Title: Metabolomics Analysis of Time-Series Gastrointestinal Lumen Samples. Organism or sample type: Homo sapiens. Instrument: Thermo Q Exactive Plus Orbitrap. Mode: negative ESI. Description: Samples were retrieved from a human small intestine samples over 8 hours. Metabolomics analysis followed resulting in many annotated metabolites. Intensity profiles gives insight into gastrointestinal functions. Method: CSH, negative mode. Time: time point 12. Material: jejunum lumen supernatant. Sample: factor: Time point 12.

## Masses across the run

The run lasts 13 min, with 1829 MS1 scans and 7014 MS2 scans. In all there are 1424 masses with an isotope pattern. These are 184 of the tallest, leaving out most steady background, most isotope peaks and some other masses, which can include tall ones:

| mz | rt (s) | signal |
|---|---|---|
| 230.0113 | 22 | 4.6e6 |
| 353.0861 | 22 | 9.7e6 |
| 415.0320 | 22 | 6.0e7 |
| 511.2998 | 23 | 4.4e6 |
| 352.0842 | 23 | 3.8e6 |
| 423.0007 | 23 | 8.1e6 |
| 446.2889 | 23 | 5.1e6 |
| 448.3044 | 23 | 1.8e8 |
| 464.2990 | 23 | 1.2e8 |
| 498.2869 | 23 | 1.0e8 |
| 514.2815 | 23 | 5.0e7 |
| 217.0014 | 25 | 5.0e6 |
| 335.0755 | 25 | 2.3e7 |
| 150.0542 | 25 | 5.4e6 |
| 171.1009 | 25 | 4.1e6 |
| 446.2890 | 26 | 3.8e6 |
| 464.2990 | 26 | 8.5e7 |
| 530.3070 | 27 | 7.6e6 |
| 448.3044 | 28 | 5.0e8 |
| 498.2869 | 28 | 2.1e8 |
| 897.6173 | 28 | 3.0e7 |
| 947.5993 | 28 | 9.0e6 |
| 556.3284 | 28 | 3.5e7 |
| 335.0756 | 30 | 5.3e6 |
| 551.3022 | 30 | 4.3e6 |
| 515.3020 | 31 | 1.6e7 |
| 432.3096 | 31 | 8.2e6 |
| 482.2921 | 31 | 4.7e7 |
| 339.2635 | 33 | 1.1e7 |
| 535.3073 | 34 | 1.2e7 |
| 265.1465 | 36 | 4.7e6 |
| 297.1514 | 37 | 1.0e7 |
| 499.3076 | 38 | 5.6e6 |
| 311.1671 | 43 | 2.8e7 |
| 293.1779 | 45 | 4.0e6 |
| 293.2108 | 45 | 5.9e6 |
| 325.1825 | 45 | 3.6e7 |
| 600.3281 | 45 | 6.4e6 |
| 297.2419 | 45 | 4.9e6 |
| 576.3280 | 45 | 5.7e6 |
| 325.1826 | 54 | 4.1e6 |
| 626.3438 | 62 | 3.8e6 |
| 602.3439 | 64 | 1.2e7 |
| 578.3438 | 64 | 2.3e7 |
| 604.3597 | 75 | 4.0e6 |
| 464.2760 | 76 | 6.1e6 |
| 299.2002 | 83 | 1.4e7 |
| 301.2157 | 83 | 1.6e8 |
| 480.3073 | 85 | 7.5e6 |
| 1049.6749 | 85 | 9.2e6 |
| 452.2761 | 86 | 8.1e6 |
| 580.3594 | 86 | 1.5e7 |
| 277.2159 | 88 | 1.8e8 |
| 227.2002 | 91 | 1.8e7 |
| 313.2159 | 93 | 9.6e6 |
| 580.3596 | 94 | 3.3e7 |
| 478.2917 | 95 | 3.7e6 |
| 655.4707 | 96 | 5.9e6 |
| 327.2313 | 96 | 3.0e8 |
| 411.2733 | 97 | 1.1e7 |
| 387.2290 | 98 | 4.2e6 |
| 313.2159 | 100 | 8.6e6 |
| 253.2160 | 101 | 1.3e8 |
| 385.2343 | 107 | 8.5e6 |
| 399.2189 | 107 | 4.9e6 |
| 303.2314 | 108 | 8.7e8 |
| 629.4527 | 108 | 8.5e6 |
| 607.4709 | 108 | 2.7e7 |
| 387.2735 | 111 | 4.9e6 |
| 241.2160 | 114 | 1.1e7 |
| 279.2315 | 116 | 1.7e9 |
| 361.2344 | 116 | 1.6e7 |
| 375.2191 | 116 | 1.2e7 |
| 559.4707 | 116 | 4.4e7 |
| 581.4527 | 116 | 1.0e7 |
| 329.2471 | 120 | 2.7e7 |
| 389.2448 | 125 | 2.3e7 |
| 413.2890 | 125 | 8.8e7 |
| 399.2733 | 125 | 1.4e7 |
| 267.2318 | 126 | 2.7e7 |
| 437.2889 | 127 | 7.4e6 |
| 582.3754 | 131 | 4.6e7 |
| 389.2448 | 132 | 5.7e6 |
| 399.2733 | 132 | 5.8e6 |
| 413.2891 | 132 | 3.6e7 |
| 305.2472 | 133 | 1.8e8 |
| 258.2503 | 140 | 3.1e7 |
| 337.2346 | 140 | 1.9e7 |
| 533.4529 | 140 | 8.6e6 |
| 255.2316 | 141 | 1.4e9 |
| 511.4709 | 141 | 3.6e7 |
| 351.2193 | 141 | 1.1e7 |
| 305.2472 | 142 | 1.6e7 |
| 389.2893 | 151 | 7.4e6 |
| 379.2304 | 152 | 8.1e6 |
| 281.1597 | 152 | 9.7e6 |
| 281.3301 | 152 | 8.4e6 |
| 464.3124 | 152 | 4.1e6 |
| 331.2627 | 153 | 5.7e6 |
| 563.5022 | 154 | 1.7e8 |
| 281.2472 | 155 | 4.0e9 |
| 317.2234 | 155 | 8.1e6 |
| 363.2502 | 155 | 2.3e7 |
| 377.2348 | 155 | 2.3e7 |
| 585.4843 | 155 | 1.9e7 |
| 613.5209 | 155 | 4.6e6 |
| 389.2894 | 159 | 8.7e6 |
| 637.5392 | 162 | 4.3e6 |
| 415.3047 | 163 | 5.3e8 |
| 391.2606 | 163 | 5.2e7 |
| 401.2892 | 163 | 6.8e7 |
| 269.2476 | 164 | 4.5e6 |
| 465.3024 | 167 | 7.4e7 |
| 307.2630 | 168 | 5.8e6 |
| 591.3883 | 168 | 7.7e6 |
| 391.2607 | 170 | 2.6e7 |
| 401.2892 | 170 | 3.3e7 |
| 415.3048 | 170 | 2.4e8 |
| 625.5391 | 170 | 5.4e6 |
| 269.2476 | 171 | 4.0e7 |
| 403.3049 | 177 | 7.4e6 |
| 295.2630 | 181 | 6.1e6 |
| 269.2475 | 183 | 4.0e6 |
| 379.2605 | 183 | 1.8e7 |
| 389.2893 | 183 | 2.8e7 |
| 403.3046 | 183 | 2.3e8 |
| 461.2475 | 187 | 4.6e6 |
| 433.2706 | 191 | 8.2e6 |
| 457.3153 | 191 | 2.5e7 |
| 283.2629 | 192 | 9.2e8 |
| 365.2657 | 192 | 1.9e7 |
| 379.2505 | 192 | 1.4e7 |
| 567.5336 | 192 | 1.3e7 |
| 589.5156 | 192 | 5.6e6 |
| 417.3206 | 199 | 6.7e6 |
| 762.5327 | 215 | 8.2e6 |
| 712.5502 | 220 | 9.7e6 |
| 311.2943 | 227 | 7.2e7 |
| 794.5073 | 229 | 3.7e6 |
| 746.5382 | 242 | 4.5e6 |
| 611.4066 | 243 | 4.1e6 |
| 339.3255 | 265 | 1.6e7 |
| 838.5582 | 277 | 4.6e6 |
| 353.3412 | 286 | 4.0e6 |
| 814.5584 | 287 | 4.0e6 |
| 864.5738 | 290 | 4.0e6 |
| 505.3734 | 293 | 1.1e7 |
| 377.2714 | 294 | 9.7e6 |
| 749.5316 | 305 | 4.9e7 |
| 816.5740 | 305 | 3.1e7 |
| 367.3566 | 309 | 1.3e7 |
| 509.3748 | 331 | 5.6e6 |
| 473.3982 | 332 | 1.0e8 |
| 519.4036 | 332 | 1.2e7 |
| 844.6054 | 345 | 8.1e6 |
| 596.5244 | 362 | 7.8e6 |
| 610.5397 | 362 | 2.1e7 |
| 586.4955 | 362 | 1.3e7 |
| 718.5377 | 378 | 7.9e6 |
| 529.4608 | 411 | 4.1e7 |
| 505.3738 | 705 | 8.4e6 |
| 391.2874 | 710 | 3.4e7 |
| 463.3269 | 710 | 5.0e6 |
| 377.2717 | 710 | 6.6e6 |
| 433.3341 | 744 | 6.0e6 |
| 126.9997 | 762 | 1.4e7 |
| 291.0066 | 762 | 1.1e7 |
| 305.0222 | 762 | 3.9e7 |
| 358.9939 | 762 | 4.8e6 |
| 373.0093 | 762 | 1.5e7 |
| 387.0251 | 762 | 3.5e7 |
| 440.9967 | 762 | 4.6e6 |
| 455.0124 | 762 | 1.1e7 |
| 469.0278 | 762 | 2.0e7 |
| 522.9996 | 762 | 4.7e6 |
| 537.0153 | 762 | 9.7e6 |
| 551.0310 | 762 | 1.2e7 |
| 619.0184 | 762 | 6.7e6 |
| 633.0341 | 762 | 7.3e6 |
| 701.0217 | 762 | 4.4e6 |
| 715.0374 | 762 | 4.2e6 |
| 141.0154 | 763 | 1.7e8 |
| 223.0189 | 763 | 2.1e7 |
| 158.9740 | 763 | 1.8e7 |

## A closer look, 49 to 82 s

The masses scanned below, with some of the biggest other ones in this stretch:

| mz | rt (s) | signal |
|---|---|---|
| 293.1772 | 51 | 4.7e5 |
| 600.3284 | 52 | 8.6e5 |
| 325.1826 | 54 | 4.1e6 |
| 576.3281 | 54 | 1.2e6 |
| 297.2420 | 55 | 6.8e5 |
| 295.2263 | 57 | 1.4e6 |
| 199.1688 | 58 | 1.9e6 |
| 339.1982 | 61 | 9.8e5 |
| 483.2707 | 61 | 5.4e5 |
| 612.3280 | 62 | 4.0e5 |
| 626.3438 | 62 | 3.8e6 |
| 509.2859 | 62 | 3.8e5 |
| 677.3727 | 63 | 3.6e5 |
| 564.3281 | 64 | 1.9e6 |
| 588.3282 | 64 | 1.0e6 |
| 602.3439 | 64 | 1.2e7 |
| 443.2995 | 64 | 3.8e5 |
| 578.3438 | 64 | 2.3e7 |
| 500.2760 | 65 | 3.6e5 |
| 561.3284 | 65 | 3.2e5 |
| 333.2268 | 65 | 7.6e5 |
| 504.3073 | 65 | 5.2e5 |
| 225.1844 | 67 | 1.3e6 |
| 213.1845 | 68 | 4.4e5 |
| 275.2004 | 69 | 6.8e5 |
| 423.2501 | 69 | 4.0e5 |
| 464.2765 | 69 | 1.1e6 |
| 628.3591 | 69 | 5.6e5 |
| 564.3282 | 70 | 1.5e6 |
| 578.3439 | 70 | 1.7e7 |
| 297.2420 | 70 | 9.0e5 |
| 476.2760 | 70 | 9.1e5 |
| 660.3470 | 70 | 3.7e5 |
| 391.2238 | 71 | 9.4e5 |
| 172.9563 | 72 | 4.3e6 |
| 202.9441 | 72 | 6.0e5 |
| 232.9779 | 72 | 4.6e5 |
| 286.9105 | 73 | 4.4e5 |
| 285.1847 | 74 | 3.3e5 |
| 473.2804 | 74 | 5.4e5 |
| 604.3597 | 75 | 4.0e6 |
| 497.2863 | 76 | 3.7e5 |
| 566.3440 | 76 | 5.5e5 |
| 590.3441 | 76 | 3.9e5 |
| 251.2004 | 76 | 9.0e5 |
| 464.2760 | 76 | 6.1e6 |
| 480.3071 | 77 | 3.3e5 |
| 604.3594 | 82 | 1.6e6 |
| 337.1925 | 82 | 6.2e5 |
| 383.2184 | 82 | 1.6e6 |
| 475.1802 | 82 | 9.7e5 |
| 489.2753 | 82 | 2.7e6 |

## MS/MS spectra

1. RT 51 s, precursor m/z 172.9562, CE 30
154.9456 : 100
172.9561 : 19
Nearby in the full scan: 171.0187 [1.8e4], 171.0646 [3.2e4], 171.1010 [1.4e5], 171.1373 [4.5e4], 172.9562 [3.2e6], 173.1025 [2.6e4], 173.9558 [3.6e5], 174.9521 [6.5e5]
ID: Ion formula probably C7H3Cl2O-. Possibly formed in the source.

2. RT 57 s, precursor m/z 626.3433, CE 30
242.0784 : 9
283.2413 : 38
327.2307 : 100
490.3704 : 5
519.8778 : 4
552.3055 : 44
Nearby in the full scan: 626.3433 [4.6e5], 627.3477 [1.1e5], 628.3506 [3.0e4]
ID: A weak lead: LPC 22:6, C30H50NO7P, [M+CH3COO]-.
Peaks:
m/z 242.0784 C7H17NO6P-
m/z 283.2413 C21H31-
m/z 327.2307 C22H31O2-
m/z 552.3055 C29H47NO7P- (C3H6O2 lost)

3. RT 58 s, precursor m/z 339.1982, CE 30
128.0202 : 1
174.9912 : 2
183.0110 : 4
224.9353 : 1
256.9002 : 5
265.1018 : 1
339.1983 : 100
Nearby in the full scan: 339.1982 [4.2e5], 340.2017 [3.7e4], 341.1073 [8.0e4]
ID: Ion formula probably C19H31O3S-. This scan alone may not settle the call.

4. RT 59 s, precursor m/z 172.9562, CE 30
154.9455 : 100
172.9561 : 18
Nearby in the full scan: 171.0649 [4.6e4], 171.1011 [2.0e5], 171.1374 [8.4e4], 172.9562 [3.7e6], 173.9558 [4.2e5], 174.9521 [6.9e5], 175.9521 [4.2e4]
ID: Composition C7H3Cl2O-; not identified further. Possibly formed in the source.

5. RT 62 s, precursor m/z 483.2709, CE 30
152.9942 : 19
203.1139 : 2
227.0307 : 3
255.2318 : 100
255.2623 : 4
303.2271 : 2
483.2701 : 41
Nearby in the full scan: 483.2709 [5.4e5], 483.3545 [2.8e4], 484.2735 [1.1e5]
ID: lysophosphatidylglycerol; LPG 16:0; C22H45O9P; [M-H]-.
Peaks:
m/z 152.9942 C3H6O5P-
m/z 255.2318 C16H31O2-
m/z 483.2701 C22H44O9P- precursor

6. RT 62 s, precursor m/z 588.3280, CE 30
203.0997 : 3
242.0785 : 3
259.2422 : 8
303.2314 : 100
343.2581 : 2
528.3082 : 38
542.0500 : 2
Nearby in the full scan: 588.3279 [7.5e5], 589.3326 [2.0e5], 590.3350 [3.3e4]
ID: [M+HCOO]- of LPC 20:4, C28H50NO7P (rule-based lipid annotation).
Peaks:
m/z 259.2422 C19H31-
m/z 303.2314 C20H31O2-
m/z 528.3082 C27H47NO7P- (C2H4O2 lost)

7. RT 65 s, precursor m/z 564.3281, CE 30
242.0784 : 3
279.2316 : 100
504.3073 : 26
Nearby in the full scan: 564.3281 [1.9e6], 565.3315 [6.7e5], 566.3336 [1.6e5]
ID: C27H51NO9P-; most likely C26H50NO7P as [M+HCOO]-. No structure assigned. Class: Glycerophospholipids.
Peaks:
m/z 279.2316 C18H31O2-
m/z 504.3073 C25H47NO7P- (C2H4O2 lost)

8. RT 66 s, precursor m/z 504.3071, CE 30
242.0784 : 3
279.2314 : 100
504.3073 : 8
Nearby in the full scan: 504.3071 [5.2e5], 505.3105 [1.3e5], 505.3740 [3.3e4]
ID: Elutes with scan 7, which has this ion among its fragments, so it may be a piece broken off in the ion source. From this scan alone: C25H47NO7P-; most likely C25H48NO7P as [M-H]-. No structure assigned. Class: Glycerophospholipids.
Peaks:
m/z 279.2314 C18H31O2-
m/z 504.3073 C25H47NO7P- precursor
Possible structures for C25H48NO7P [M-H]- (probability):
CCCCCC=CCC=CCCCCCCCC(=O)OCC(O)COP(=O)(O)OCCN(C)C (in silico) 0.13
CCCCCC=CCC=CCCCCCCCC(=O)OC(CO)COP(=O)(O)OCCN(C)C 0.13
other 0.74

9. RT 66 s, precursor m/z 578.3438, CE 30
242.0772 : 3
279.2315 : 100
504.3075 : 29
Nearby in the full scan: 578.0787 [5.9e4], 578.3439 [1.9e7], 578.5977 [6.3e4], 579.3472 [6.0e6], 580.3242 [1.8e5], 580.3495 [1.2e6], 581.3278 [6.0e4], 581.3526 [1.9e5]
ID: Appears at about the same time as scan 7, and together they fit one molecule, C26H50NO7P, as [M+HCOO]- there and [M+CH3COO]- here. Probably LPC 18:2, C26H50NO7P, as [M+CH3COO]-.
Peaks:
m/z 279.2315 C18H31O2-
m/z 504.3075 C25H47NO7P- (C3H6O2 lost)

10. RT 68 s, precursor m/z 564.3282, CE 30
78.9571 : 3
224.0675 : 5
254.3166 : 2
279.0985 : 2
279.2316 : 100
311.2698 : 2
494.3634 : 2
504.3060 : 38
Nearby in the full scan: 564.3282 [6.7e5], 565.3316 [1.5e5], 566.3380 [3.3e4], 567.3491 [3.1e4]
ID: lysophosphatidylcholine; LPC 18:2; C26H50NO7P; [M+HCOO]-.
Peaks:
m/z 224.0675 C7H15NO5P-
m/z 279.2316 C18H31O2-
m/z 504.3060 C25H47NO7P- (C2H4O2 lost)

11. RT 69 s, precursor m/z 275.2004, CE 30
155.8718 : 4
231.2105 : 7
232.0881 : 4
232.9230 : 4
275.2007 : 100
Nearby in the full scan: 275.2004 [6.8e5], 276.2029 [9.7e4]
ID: Ion formula probably C18H27O2-.

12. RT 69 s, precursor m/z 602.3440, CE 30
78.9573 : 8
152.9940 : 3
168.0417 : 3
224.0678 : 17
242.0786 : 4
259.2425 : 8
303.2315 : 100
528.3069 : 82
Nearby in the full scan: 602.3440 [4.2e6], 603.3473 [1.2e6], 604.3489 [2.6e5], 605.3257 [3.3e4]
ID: Comes out with scan 6, and the two masses fit one molecule, C28H50NO7P, as [M+HCOO]- there and [M+CH3COO]- here. Probably LPC 20:4, C28H50NO7P, as [M+CH3COO]-.
Peaks:
m/z 224.0678 C7H15NO5P-
m/z 242.0786 C7H17NO6P-
m/z 259.2425 C19H31-
m/z 303.2315 C20H31O2-
m/z 528.3069 C27H47NO7P- (C3H6O2 lost)

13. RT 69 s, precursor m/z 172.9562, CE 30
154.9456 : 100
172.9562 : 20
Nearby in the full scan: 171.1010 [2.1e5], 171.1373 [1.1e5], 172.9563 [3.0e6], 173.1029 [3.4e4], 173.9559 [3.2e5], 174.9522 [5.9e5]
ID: Reads as inorganic or metal-containing ion.

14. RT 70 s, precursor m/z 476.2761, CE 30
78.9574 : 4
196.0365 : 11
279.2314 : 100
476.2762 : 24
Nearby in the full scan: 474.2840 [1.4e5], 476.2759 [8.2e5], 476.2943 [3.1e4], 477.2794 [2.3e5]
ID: lysophosphatidylethanolamine; LPE 18:2; C23H44NO7P; [M-H]-. The chain is known only by its carbons and double bonds.
Peaks:
m/z 196.0365 C5H11NO5P-
m/z 279.2314 C18H31O2-
m/z 476.2762 C23H43NO7P- precursor

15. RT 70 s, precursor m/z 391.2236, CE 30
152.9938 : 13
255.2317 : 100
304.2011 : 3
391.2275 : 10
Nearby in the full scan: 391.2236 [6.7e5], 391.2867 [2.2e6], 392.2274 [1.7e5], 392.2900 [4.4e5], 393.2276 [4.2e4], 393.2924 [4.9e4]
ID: C19H36O6P-; most likely C19H37O6P as [M-H]-. No structure assigned. This scan alone may not settle the call. The spectrum may be mixed.
Peaks:
m/z 255.2317 C16H31O2-
m/z 391.2275 C19H36O6P- precursor
Possible structures for C19H37O6P [M-H]- (probability):
CPA(16:0/0:0), CCCCCCCCCCCCCCCC(=O)OCC1COP(=O)(O)O1 0.24
other 0.76

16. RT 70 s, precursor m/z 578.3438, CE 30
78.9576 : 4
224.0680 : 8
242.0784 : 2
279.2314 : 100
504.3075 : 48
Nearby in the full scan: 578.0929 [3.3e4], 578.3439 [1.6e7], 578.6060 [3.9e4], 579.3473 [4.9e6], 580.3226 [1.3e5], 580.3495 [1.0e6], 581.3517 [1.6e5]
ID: Comes out with scan 10, and the two masses fit one molecule, C26H50NO7P, as [M+HCOO]- there and [M+CH3COO]- here. Probably LPC 18:2, C26H50NO7P, as [M+CH3COO]-.
Peaks:
m/z 224.0680 C7H15NO5P-
m/z 279.2314 C18H31O2-
m/z 504.3075 C25H47NO7P- (C3H6O2 lost)

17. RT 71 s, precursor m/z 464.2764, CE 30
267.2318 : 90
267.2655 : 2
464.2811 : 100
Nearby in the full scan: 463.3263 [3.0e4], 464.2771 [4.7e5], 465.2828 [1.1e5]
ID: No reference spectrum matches. Ranked ion formulas (unconfirmed): C22H43NO7P-, score 0.64. The first would be C22H44NO7P as [M-H]-.

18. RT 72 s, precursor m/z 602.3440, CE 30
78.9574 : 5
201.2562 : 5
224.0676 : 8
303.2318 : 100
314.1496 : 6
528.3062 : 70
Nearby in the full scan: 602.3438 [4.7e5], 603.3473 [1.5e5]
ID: Comes out with scan 6, and the two masses fit one molecule, C28H50NO7P, as [M+HCOO]- there and [M+CH3COO]- here. Probably LPC 20:4, C28H50NO7P, as [M+CH3COO]-.
Peaks:
m/z 224.0676 C7H15NO5P-
m/z 303.2318 C20H31O2-
m/z 528.3062 C27H47NO7P- (C3H6O2 lost)

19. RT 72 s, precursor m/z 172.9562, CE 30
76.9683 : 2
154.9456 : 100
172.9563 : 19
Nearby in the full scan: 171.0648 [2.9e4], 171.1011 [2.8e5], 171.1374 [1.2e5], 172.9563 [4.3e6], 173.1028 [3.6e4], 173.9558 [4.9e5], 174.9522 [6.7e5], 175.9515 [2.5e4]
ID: Ion formula probably C7H3Cl2O-. Possibly formed in the source.

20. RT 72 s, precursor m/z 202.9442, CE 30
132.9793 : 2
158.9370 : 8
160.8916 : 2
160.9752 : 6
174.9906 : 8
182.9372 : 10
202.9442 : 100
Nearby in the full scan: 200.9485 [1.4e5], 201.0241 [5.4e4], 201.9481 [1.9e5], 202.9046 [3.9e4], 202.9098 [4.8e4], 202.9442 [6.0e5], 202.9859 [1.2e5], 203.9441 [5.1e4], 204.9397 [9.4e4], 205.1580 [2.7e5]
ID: Reads as inorganic or metal-containing ion.

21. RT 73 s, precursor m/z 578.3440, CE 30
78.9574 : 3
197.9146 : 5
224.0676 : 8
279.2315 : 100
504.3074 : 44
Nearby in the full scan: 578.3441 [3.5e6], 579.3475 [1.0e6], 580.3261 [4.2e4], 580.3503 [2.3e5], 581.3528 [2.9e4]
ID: Comes out with scan 10, and the two masses fit one molecule, C26H50NO7P, as [M+HCOO]- there and [M+CH3COO]- here. Probably LPC 18:2, C26H50NO7P, as [M+CH3COO]-.
Peaks:
m/z 224.0676 C7H15NO5P-
m/z 279.2315 C18H31O2-
m/z 504.3074 C25H47NO7P- (C3H6O2 lost)

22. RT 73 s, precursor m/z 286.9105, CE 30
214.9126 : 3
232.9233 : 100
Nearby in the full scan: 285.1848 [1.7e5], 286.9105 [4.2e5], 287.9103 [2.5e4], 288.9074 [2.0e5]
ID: Reads as metal adduct ion.

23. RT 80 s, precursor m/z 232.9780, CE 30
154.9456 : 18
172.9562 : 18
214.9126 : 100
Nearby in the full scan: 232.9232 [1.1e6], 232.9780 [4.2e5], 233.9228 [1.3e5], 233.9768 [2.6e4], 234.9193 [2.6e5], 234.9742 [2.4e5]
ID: Reads as inorganic or metal-containing ion. The spectrum may be mixed.

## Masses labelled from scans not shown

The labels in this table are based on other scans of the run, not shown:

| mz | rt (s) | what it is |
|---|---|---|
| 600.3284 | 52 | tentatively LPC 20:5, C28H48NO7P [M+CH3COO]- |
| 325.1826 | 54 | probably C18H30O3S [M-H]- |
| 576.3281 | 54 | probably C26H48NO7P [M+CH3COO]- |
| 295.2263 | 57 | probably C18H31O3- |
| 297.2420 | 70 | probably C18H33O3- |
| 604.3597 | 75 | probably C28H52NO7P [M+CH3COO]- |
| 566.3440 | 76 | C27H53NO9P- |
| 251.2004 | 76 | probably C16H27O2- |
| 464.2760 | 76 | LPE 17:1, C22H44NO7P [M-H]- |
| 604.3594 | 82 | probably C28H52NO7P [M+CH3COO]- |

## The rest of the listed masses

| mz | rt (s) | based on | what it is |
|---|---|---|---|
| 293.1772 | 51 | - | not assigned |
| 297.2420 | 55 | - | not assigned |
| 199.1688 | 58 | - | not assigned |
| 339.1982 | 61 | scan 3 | tentatively C19H31O3S- |
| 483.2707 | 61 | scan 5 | LPG 16:0, C22H45O9P [M-H]- |
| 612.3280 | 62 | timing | probably [M+HCOO]- of the molecule that gives 626.3438 (tentatively LPC 22:6) |
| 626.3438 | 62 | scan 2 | tentatively LPC 22:6, C30H50NO7P [M+CH3COO]- |
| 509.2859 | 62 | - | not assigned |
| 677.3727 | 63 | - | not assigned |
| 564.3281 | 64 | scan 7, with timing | probably [M+HCOO]- of the molecule that gives 578.3438 (likely LPC 18:2) |
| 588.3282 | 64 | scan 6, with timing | probably [M+HCOO]- of the molecule that gives 602.3439 (likely LPC 20:4) |
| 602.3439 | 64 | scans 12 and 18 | likely LPC 20:4, C28H50NO7P [M+CH3COO]- |
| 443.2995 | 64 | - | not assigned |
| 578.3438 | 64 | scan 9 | likely LPC 18:2, C26H50NO7P [M+CH3COO]- |
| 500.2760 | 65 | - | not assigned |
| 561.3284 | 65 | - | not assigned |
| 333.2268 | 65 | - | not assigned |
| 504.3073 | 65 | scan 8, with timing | C25H47NO7P-, probably an in-source fragment of the molecule that gives 578.3438 (likely LPC 18:2) |
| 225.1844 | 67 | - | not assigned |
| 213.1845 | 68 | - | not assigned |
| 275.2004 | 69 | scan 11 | tentatively C18H27O2- |
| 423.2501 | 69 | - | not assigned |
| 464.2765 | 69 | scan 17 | not assigned |
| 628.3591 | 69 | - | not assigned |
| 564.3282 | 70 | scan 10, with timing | probably [M+HCOO]- of the molecule that gives 578.3439 (likely LPC 18:2) |
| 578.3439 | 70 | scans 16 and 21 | likely LPC 18:2, C26H50NO7P [M+CH3COO]- |
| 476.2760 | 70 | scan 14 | LPE 18:2, C23H44NO7P [M-H]- |
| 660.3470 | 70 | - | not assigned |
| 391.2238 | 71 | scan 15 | probably C19H37O6P [M-H]- (the spectrum may be mixed) |
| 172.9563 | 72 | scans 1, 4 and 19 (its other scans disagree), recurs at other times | tentatively C7H3Cl2O- (perhaps background, or a peak's tail) |
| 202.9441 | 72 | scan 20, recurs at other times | probably an inorganic or metal-containing ion (perhaps background, or a peak's tail) |
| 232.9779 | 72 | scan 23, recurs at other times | probably an inorganic or metal-containing ion (perhaps background, or a peak's tail) |
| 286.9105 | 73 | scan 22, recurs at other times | probably a metal adduct ion (perhaps background, or a peak's tail) |
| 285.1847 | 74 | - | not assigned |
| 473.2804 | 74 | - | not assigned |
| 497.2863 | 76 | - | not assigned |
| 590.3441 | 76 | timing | probably [M+HCOO]- of the molecule that gives 604.3597 (C28H52NO7P) |
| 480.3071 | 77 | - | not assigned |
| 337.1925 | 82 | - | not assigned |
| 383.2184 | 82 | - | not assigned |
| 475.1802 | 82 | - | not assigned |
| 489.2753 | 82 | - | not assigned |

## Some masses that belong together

- At 62 s, 2 masses probably come from one molecule, tentatively LPC 22:6 (C30H50NO7P): 626.3438 [M+CH3COO]- and 612.3280 [M+HCOO]-.
- At 64 s, 2 masses probably come from one molecule, likely LPC 20:4 (C28H50NO7P): 602.3439 [M+CH3COO]- and 588.3282 [M+HCOO]-.
- At 64 s, 3 masses probably come from one molecule, likely LPC 18:2 (C26H50NO7P): 578.3438 [M+CH3COO]-, 564.3281 [M+HCOO]- and 504.3073 fragment.
- At 70 s, 2 masses probably come from one molecule, likely LPC 18:2 (C26H50NO7P): 578.3439 [M+CH3COO]- and 564.3282 [M+HCOO]-.
- At 75 s, 2 masses probably come from one molecule, C28H52NO7P: 604.3597 [M+CH3COO]- and 590.3441 [M+HCOO]-.